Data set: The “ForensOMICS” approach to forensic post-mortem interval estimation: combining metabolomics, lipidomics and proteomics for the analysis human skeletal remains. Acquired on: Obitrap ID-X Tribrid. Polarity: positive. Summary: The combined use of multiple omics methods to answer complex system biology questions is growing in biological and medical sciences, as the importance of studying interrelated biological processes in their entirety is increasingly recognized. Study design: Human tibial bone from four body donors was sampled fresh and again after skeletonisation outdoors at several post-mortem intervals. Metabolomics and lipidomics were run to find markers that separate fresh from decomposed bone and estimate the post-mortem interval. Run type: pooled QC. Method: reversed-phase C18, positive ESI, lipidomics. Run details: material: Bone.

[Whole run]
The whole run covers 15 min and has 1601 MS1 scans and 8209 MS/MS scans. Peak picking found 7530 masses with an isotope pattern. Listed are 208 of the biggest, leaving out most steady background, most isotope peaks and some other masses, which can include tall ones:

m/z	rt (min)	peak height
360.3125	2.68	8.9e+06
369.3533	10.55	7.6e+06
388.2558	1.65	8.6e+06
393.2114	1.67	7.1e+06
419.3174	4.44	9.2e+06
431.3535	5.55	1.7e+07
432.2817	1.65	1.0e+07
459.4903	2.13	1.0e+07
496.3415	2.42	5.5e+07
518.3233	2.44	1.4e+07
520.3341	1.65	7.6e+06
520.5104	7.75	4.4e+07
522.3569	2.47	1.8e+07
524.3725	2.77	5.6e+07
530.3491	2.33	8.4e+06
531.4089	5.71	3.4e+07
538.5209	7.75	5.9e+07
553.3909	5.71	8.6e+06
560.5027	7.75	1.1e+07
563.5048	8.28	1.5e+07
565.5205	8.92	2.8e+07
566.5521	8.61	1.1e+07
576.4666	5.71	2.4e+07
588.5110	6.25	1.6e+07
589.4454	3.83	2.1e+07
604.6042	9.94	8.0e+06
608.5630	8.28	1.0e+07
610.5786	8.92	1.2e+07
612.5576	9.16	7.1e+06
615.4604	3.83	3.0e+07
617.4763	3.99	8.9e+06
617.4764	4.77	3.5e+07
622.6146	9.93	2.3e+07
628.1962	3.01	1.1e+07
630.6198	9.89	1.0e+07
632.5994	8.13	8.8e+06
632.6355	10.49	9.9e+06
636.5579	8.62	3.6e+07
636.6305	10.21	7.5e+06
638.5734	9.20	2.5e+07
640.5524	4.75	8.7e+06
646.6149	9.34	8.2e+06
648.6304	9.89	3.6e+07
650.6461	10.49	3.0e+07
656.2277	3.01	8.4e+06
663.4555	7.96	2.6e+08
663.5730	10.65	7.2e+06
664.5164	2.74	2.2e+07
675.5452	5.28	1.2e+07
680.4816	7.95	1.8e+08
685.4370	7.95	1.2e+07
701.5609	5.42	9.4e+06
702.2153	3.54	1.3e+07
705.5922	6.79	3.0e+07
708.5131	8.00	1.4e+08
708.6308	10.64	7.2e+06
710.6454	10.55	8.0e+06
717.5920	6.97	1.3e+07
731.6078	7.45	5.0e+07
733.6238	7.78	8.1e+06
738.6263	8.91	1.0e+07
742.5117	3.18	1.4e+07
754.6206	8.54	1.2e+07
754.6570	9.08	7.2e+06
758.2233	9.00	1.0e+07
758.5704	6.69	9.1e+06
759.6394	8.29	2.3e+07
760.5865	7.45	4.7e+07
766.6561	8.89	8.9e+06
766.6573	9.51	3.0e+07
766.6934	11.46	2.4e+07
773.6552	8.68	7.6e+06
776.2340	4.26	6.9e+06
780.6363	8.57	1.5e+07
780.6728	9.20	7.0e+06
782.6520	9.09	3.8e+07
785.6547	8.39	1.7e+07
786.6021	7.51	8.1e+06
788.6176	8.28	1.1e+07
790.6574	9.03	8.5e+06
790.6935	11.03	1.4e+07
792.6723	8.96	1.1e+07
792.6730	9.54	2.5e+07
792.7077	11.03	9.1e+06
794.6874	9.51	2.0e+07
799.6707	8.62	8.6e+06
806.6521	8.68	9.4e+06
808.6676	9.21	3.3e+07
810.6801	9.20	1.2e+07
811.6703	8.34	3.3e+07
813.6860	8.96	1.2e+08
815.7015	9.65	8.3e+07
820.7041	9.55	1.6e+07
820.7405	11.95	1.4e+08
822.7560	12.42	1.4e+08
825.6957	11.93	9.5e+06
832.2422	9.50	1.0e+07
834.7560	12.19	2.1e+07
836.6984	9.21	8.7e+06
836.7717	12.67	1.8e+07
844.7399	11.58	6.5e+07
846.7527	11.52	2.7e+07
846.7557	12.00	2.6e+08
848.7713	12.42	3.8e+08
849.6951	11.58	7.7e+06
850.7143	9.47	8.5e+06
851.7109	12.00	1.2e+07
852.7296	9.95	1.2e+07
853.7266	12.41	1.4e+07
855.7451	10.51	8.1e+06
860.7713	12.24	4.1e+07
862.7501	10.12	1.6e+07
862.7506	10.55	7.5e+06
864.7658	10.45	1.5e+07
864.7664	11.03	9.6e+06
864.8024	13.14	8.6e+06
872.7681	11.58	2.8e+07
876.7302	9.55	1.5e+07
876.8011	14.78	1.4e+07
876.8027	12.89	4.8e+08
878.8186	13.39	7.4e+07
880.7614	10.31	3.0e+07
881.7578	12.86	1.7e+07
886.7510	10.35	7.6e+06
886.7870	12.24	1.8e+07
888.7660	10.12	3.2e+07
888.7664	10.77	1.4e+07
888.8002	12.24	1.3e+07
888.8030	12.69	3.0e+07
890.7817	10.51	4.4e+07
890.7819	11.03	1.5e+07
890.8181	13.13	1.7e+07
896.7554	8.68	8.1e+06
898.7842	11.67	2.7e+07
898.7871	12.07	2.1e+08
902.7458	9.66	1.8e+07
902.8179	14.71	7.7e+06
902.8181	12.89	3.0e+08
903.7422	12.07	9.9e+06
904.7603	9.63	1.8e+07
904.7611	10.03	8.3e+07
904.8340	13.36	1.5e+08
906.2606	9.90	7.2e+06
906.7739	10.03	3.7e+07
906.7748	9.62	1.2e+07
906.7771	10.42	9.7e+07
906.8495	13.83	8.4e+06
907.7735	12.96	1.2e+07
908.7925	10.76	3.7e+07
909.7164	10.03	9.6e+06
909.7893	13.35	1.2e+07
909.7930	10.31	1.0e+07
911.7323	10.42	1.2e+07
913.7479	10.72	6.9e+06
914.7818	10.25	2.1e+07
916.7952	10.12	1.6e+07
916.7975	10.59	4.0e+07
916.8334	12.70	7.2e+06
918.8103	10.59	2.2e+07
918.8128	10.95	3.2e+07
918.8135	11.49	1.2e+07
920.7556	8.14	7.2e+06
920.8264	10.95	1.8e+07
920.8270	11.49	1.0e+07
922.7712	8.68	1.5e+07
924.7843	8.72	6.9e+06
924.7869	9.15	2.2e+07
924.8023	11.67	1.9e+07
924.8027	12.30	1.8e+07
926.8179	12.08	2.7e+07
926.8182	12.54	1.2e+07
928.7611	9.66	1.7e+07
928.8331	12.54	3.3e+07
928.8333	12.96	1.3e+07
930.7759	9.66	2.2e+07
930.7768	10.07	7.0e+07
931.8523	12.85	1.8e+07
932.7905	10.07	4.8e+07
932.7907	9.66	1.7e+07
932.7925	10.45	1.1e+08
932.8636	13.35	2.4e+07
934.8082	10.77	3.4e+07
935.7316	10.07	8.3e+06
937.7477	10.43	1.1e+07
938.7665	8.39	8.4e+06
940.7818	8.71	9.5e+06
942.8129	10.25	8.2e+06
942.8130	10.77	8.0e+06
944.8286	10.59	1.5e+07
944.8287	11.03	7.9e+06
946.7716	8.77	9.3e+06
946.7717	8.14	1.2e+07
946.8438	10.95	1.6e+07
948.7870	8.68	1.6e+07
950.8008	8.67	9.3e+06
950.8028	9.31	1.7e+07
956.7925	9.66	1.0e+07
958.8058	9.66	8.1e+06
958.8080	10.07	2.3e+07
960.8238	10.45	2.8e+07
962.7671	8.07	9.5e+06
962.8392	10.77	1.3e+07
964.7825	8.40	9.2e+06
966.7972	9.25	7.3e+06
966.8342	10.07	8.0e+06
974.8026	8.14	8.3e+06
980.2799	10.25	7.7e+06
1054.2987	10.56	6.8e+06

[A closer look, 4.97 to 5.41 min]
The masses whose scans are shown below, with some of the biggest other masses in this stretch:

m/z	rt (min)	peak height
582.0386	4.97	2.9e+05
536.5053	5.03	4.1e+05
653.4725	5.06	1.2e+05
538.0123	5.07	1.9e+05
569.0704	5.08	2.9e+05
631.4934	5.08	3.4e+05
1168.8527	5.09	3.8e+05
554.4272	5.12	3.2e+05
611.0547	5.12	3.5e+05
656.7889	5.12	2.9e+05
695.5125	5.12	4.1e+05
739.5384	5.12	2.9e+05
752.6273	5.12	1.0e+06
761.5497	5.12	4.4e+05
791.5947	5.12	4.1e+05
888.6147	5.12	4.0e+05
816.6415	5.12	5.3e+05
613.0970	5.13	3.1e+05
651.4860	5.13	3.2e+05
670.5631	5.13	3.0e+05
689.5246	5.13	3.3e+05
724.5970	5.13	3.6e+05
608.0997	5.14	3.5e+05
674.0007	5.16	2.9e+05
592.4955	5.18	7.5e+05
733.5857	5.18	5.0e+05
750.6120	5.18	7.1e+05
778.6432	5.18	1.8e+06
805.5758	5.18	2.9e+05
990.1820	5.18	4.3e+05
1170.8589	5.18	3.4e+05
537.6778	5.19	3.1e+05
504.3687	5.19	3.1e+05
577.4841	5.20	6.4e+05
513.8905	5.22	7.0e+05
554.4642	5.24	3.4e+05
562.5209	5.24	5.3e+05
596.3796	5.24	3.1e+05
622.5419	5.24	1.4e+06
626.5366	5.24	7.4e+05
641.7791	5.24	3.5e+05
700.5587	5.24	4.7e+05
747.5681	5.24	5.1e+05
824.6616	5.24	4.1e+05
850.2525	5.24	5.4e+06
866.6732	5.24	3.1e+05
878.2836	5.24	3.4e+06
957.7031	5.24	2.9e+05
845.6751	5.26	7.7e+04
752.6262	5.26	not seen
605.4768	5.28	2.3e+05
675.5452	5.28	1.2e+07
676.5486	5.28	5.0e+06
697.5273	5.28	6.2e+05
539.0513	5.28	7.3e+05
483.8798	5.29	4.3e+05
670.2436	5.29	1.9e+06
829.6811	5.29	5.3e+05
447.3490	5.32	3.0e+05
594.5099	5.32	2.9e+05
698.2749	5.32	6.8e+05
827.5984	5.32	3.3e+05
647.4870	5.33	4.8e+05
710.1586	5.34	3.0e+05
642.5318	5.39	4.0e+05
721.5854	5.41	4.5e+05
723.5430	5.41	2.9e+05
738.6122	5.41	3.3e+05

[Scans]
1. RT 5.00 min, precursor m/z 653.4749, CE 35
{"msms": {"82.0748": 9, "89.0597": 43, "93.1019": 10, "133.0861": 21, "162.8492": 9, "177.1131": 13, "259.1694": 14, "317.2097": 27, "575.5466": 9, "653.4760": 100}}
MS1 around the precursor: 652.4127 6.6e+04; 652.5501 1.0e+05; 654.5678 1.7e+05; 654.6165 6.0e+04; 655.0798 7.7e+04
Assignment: By mass alone: 89.0597 C4H9O2+.

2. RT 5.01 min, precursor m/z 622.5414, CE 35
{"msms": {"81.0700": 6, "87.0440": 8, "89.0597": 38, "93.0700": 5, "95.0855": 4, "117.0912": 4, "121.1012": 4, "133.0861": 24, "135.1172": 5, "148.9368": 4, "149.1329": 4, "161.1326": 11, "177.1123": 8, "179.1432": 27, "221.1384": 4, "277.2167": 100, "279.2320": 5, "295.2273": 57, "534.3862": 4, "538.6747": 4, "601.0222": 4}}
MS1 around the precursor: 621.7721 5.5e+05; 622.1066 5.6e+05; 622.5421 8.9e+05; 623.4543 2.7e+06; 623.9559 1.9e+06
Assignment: By mass alone: 161.1326 C12H17+, 135.1172 C10H15+, 89.0597 C4H9O2+, 87.0440 C4H7O2+, 81.0700 C6H9+. The spectrum may be mixed.

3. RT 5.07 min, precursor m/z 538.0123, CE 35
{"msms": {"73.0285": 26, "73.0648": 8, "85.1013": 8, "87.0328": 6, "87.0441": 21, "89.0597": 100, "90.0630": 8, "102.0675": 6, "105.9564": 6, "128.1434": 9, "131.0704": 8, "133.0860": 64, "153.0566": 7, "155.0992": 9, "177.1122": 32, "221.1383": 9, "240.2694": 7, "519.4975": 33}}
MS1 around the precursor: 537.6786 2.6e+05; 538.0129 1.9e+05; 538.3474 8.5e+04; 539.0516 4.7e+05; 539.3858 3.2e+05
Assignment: By mass alone: 128.1434 C8H18N+, 89.0597 C4H9O2+, 87.0441 C4H7O2+, 73.0648 C4H9O+, 73.0285 C3H5O2+. The spectrum may be mixed.

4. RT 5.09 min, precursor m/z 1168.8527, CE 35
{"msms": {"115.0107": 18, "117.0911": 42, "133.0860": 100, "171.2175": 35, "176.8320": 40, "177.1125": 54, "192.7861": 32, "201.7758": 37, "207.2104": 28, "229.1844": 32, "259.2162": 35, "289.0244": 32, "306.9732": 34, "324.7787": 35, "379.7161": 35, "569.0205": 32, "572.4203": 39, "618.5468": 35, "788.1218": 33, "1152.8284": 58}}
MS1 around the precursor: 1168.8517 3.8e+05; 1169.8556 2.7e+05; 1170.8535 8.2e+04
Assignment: By mass alone: 117.0911 C6H13O2+.

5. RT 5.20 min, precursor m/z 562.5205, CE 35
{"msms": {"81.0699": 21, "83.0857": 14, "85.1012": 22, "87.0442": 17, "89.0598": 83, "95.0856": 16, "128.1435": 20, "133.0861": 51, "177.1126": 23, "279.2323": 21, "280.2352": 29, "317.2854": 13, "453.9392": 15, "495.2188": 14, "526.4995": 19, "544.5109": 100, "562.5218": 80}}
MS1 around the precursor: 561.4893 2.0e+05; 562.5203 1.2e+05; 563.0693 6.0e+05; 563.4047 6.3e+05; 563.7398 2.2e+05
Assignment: Ion formula probably C36H68NO3+. The spectrum may be mixed.

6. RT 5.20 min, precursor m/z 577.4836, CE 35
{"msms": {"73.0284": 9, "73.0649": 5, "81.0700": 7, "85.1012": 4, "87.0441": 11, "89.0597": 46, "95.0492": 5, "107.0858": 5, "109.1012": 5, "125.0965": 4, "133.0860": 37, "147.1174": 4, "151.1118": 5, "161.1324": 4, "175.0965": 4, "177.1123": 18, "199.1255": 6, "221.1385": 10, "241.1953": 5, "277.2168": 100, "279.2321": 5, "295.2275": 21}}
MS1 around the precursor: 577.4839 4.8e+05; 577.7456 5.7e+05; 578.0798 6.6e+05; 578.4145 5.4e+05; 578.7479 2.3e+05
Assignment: Ion formula probably C36H65O5+. The spectrum may be mixed.

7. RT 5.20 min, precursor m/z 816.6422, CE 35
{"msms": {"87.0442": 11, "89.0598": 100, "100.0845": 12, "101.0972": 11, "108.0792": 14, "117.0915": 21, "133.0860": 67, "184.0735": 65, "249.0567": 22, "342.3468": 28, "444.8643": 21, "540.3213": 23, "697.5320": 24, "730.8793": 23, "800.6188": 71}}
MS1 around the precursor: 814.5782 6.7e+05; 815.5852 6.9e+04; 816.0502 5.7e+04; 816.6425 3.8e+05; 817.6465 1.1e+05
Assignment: By mass alone: 117.0915 C6H13O2+, 89.0598 C4H9O2+, 87.0442 C4H7O2+.

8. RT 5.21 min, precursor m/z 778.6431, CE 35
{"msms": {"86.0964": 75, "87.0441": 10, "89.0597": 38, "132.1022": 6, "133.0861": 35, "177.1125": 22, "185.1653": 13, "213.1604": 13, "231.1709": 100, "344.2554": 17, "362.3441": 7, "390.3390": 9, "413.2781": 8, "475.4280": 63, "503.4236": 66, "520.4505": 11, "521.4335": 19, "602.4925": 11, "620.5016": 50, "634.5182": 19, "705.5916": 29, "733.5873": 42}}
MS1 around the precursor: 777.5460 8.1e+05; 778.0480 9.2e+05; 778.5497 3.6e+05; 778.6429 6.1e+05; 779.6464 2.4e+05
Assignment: By mass alone: 132.1022 C6H14NO2+, 89.0597 C4H9O2+, 87.0441 C4H7O2+, 86.0964 C5H12N+. The spectrum may be mixed.

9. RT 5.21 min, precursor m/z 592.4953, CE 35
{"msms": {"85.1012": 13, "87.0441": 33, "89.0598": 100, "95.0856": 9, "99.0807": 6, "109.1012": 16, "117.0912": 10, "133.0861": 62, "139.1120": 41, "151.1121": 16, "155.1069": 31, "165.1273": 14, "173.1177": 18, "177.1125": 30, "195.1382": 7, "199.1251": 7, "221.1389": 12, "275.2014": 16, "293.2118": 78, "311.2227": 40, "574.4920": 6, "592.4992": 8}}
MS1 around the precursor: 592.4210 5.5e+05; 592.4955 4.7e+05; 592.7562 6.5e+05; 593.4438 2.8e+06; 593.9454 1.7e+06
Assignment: Ion formula probably C36H66NO5+. A better scan would help confirm this. The spectrum may be mixed.

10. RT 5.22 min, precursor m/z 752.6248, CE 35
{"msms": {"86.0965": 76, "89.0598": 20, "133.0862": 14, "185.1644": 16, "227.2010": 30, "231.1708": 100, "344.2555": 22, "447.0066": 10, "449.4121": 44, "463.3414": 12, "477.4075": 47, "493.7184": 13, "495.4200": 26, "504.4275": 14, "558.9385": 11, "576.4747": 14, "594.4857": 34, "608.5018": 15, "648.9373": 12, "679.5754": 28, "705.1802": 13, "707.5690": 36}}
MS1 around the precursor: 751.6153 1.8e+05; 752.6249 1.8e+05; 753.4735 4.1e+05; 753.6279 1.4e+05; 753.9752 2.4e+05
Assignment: By mass alone: 89.0598 C4H9O2+, 86.0965 C5H12N+.

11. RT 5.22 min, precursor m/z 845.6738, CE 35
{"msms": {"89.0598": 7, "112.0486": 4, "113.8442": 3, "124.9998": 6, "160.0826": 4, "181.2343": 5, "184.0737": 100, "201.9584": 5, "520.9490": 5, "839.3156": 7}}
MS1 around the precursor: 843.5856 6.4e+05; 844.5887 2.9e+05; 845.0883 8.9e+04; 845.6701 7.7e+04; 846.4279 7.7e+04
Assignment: Ion C47H94N2O8P+, likely [M+NH4]+ of C47H90NO8P; structure open. A better scan would help confirm this. The spectrum may be mixed.

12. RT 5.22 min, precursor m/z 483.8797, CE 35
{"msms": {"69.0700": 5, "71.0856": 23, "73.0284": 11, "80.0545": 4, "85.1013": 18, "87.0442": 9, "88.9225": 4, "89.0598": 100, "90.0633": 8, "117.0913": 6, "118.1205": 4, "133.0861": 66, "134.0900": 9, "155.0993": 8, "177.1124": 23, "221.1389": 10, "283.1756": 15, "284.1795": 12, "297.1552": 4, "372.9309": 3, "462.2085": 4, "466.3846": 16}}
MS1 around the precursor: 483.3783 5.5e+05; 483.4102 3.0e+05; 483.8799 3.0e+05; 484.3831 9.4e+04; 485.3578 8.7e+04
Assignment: By mass alone: 89.0598 C4H9O2+, 87.0442 C4H7O2+, 85.1013 C6H13+, 73.0284 C3H5O2+, 71.0856 C5H11+. The spectrum may be mixed.

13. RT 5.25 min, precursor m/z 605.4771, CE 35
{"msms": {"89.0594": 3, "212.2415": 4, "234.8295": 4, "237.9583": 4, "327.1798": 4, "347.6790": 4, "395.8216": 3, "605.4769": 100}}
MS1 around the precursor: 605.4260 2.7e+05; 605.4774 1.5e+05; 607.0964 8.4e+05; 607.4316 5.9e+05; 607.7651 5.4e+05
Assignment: Ion formula probably C37H65O6+. A better scan would help confirm this. The spectrum may be mixed.

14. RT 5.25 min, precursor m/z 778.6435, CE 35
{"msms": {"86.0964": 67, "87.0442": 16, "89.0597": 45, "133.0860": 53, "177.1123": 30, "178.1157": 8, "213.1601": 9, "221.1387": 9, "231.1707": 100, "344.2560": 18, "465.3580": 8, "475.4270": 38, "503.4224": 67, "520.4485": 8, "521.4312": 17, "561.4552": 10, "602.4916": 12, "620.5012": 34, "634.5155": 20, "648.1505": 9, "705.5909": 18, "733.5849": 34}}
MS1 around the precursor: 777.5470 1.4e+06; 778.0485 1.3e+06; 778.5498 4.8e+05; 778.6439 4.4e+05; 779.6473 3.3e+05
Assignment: Mass differences fit C2H7N to 733.5849. By mass alone: 89.0597 C4H9O2+, 87.0442 C4H7O2+, 86.0964 C5H12N+. The spectrum may be mixed.

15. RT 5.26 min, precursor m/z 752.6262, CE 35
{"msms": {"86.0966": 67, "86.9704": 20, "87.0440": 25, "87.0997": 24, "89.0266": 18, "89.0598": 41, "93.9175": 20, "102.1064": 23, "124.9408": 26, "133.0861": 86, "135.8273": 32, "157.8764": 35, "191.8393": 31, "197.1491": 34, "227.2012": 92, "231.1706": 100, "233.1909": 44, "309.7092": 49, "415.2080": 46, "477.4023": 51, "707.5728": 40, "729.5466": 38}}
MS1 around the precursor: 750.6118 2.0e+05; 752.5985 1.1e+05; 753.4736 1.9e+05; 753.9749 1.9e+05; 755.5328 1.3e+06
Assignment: By mass alone: 89.0598 C4H9O2+, 87.0440 C4H7O2+, 86.0966 C5H12N+.

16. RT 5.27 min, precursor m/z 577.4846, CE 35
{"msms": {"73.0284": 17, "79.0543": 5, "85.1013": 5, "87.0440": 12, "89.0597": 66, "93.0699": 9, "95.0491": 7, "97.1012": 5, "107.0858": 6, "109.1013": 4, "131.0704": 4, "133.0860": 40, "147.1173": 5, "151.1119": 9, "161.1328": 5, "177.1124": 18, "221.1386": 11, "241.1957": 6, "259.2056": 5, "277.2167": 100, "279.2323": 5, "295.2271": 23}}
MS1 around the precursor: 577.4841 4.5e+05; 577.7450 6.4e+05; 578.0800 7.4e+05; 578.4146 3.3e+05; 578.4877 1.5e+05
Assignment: Ion formula probably C36H65O5+. This ion alone may not settle the call. The spectrum may be mixed.

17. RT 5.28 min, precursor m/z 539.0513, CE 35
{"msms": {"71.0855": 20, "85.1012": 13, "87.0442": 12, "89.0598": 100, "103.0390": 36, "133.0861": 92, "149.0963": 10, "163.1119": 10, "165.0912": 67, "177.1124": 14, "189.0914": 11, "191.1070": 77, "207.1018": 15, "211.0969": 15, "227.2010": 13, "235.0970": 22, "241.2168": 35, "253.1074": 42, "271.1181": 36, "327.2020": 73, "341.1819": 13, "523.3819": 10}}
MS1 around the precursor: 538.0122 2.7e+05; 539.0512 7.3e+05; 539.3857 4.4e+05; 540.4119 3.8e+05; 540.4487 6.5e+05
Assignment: Candidate ion formulas, none certain: C18H19O19+, score 0.36. By mass alone: 103.0390 C4H7O3+, 89.0598 C4H9O2+, 87.0442 C4H7O2+, 85.1012 C6H13+, 71.0855 C5H11+.

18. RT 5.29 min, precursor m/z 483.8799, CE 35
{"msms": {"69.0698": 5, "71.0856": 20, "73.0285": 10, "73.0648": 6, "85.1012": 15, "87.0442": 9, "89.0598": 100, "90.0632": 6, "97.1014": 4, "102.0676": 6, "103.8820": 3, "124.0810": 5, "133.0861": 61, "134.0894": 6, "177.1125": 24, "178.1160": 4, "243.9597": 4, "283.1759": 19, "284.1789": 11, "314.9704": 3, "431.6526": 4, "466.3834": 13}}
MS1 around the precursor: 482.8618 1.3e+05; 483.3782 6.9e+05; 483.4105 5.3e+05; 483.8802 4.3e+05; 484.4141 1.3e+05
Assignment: By mass alone: 89.0598 C4H9O2+, 87.0442 C4H7O2+, 85.1012 C6H13+, 73.0285 C3H5O2+, 71.0856 C5H11+. The spectrum may be mixed.

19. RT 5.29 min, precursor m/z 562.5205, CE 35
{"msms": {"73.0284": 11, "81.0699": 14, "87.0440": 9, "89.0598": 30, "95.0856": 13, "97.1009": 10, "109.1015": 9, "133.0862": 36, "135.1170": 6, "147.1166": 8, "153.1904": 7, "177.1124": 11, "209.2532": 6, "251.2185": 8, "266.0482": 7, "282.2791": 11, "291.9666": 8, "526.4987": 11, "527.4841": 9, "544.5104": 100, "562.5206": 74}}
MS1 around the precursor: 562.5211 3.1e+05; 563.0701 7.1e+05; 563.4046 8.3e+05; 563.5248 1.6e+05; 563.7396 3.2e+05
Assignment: Ion formula probably C36H68NO3+. The spectrum may be mixed.

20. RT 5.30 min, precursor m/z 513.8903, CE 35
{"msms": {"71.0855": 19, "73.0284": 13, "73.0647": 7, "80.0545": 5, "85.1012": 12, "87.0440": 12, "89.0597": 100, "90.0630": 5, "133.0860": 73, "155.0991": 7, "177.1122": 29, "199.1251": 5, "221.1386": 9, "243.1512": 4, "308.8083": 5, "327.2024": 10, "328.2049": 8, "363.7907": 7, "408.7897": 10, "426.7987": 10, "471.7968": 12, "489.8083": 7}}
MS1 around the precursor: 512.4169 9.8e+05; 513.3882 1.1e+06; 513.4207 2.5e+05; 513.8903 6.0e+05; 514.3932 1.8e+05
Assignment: By mass alone: 89.0597 C4H9O2+, 87.0440 C4H7O2+, 85.1012 C6H13+, 73.0284 C3H5O2+, 71.0855 C5H11+. The spectrum may be mixed.

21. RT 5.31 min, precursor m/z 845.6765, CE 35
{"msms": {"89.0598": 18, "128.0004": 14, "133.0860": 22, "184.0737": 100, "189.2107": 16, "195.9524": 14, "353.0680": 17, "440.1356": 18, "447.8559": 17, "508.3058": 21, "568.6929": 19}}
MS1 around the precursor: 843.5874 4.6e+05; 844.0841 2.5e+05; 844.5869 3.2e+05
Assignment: Ion C47H94N2O8P+, likely [M+NH4]+ of C47H90NO8P; structure open.

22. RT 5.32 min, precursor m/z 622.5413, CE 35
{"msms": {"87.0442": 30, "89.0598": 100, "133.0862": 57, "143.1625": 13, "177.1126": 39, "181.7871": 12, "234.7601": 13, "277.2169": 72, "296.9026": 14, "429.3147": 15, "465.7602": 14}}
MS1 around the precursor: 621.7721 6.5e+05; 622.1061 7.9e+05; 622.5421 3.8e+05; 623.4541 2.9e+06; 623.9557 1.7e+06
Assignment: Ion formula probably C38H72NO5+. The spectrum may be mixed.

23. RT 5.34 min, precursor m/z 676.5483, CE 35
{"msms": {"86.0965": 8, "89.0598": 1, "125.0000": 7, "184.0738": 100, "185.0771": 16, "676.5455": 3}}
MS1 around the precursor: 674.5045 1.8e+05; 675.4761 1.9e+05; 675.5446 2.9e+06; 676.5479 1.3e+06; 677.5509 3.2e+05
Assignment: The ion is C37H76N2O6P+. The selected precursor is its M+1 isotope peak.

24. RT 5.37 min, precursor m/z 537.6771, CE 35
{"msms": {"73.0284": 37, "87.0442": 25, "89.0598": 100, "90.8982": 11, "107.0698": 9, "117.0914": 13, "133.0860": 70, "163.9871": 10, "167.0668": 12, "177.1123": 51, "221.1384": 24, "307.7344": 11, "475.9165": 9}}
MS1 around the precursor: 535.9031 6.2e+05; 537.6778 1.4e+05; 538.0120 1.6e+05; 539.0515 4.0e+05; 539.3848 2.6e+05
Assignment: By mass alone: 117.0914 C6H13O2+, 107.0698 C4H11O3+, 89.0598 C4H9O2+, 87.0442 C4H7O2+, 73.0284 C3H5O2+. The spectrum may be mixed.

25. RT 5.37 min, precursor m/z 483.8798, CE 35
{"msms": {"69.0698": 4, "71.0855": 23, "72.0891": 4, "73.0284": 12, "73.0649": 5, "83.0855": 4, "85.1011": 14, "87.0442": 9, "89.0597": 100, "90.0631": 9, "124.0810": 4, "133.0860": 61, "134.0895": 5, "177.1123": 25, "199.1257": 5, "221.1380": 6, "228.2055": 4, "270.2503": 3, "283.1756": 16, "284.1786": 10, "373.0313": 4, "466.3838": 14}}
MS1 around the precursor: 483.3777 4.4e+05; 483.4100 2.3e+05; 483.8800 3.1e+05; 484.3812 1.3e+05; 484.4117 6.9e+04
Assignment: By mass alone: 89.0597 C4H9O2+, 87.0442 C4H7O2+, 85.1011 C6H13+, 73.0284 C3H5O2+, 71.0855 C5H11+. The spectrum may be mixed.

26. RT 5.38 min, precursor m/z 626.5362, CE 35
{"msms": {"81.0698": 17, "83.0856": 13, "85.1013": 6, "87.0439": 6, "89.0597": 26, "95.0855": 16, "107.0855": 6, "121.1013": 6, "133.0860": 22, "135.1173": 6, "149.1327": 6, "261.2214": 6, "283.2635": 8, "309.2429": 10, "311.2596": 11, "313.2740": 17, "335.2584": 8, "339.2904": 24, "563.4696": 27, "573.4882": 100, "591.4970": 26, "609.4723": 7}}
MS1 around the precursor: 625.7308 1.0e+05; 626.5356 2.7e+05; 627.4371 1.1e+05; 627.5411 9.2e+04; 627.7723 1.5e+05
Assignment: Ion C37H72NO6+, likely [M+NH4]+ of C37H68O6; structure open.

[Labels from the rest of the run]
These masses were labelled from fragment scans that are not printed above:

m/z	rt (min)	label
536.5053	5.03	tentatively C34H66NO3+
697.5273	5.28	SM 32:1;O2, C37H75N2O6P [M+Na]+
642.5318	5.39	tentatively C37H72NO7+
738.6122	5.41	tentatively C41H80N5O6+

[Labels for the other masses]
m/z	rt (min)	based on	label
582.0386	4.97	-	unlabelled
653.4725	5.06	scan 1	unlabelled
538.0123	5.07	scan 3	unlabelled
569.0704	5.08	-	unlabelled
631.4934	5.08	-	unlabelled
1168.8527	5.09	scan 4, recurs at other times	unlabelled (perhaps background, or a peak's tail)
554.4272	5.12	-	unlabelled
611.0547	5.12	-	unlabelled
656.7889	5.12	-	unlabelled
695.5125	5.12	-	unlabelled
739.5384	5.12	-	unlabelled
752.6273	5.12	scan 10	unlabelled
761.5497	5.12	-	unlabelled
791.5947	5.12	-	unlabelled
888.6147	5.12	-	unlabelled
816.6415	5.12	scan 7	unlabelled
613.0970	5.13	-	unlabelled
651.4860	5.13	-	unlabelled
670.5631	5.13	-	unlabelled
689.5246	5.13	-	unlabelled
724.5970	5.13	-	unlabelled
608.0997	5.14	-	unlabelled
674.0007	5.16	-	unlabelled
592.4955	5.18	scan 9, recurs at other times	tentatively C36H66NO5+ (the spectrum may be mixed) (perhaps background, or a peak's tail)
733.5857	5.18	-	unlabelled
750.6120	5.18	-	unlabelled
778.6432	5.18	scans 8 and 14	unlabelled
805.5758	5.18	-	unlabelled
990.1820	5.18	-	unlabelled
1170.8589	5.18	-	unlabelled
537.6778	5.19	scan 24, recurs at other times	unlabelled (perhaps background, or a peak's tail)
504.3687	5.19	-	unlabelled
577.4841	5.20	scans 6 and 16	tentatively C36H65O5+ (the spectrum may be mixed)
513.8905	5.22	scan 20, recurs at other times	unlabelled (perhaps background, or a peak's tail)
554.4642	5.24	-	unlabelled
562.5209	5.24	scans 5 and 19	tentatively C36H68NO3+ (the spectrum may be mixed)
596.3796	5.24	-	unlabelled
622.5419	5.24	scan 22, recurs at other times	tentatively C38H72NO5+ (the spectrum may be mixed) (perhaps background, or a peak's tail)
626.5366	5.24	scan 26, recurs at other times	probably C37H68O6 [M+NH4]+ (perhaps background, or a peak's tail)
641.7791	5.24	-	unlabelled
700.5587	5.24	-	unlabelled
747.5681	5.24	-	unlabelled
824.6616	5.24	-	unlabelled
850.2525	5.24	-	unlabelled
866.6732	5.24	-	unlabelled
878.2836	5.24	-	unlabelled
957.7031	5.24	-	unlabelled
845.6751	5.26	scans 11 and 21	probably C47H90NO8P [M+NH4]+ (the spectrum may be mixed)
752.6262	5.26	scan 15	unlabelled
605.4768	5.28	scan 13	tentatively C37H65O6+ (the spectrum may be mixed)
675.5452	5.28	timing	probably [M+H]+ of the molecule that gives 697.5273 (SM 32:1;O2)
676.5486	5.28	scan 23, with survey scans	probably an isotope peak of 675.5452
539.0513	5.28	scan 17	unlabelled
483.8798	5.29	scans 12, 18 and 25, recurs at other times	unlabelled (perhaps background, or a peak's tail)
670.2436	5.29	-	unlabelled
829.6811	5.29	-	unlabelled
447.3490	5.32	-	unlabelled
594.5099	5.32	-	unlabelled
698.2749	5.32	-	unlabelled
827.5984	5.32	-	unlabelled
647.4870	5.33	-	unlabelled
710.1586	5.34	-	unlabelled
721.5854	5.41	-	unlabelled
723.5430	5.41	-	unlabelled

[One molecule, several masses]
- At 5.28 min, 2 masses probably come from one molecule, SM 32:1;O2 (C37H75N2O6P): 697.5273 [M+Na]+ and 675.5452 [M+H]+.